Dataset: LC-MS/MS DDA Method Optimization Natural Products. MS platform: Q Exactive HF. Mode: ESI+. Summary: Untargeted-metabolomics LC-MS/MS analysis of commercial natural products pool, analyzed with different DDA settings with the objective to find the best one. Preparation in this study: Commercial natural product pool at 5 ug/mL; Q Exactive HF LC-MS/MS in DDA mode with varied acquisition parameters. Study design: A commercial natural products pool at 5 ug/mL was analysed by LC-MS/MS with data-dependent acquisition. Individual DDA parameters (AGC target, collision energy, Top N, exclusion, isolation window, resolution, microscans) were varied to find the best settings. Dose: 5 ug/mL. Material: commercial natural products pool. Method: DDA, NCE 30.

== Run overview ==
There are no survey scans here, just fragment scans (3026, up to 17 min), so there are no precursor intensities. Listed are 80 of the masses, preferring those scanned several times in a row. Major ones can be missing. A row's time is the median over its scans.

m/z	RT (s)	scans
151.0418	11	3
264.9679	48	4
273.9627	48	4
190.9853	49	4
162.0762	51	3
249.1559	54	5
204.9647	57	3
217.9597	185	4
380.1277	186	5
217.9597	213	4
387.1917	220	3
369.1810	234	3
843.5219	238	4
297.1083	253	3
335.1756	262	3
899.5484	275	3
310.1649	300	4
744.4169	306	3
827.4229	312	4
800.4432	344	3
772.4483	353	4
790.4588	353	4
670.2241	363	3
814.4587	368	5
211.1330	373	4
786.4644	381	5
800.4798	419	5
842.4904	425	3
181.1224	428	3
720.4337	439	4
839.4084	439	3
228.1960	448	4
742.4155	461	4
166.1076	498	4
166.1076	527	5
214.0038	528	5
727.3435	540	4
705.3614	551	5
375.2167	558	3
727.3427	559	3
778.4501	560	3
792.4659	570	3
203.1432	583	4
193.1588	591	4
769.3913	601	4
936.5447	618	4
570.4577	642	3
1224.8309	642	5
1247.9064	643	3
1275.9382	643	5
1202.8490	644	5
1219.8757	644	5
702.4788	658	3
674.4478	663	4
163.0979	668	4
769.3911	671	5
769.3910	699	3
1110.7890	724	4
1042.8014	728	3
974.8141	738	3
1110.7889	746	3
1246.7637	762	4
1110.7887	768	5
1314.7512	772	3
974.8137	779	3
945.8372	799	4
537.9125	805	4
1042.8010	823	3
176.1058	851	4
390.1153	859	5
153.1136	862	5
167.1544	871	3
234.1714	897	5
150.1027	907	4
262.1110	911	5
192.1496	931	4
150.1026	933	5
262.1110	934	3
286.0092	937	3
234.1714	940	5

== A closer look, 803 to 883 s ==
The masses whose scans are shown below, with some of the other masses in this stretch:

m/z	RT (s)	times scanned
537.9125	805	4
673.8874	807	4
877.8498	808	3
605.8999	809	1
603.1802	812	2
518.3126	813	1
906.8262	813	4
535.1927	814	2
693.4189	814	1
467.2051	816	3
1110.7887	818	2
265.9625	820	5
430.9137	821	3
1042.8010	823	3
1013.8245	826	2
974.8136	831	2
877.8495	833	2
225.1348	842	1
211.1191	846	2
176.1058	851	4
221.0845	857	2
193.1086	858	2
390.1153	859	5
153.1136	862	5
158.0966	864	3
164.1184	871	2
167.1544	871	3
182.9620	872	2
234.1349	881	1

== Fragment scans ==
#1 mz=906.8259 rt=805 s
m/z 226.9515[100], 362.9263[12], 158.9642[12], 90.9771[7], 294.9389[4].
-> Likely salt cluster ion. This scan alone may not settle the call. (p = 0.88)

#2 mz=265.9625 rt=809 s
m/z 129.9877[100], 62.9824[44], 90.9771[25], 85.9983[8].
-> Likely inorganic or metal-containing ion. (p = 0.80)

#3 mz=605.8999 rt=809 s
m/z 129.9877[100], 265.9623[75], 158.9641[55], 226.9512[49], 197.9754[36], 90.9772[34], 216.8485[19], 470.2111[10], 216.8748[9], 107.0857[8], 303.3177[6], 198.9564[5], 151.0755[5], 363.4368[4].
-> Likely inorganic or metal-containing ion. (p = 0.80)

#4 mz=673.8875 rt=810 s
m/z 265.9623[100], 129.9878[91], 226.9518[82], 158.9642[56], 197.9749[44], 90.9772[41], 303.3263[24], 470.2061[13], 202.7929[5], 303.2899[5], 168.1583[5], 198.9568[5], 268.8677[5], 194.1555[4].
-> Likely inorganic or metal-containing ion. (p = 0.80)

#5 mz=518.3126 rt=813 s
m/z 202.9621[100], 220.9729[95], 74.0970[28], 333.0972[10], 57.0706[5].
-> Tentative formulas, best first: C24H49NNaO7S+, score 0.11. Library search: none.

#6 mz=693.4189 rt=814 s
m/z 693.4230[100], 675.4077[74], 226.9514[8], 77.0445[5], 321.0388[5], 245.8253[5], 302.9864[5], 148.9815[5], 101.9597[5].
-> Likely formula C36H62O11 ([M+Na]+, ion C36H62NaO11+). (p = 0.72).
Peaks: 675.4077: C36H60NaO10+ (loss of H2O); 693.4230: C36H62NaO11+ precursor

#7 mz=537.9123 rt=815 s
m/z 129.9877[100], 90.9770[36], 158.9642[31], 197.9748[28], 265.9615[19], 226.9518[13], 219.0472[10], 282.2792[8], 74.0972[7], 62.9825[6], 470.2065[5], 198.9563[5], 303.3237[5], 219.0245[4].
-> Likely inorganic or metal-containing ion. (p = 0.80)

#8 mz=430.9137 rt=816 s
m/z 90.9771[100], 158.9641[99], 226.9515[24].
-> Likely salt cluster ion. (p = 0.84)

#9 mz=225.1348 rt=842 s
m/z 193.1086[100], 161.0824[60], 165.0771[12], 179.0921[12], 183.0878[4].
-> The ion is C10H17N4O2+. (p = 0.97).
Peaks: 161.0824: C8H9N4+; 165.0771: C7H9N4O+ (loss of C3H8O); 179.0921: C8H11N4O+ (loss of C2H6O); 183.0878: C7H11N4O2+ (loss of C3H6); 193.1086: C9H13N4O+ (loss of CH4O)

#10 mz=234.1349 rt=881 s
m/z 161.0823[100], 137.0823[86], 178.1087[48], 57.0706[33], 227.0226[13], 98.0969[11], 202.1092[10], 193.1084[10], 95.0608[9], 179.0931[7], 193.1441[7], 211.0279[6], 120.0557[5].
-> Ion formula probably C11H16N5O+. (p = 0.55).
Peaks: 57.0706: C4H9+; 95.0608: C5H7N2+; 98.0969: C6H12N+; 120.0557: C6H6N3+; 137.0823: C6H9N4+ (loss of C5H7NO); 161.0823: C8H9N4+ (loss of C3H7NO); 178.1087: C8H12N5+ (loss of C3H4O); 179.0931: C8H11N4O+ (loss of C3H5N); 193.1084: C9H13N4O+ (loss of C2H3N); 202.1092: C10H12N5+ (loss of CH4O)

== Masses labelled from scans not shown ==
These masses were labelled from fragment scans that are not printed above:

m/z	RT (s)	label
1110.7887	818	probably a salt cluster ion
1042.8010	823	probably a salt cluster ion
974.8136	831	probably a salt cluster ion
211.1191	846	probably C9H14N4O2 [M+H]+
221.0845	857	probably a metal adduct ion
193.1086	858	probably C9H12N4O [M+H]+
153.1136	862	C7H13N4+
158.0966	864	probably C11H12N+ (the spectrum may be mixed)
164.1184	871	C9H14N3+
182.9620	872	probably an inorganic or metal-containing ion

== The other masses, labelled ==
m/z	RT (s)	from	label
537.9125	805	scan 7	probably an inorganic or metal-containing ion
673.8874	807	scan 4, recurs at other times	probably an inorganic or metal-containing ion (perhaps background, or a peak's tail)
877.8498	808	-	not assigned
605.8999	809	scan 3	probably an inorganic or metal-containing ion
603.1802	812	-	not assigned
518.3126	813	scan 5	not assigned
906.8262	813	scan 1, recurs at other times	probably a salt cluster ion (perhaps background, or a peak's tail)
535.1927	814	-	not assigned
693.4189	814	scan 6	probably C36H62O11 [M+Na]+
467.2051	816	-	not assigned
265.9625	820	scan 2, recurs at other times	probably an inorganic or metal-containing ion (perhaps background, or a peak's tail)
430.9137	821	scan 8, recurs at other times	probably a salt cluster ion (perhaps background, or a peak's tail)
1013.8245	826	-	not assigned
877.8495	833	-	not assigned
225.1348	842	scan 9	C10H17N4O2+
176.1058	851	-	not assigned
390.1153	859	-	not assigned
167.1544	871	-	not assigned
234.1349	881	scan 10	tentatively C11H16N5O+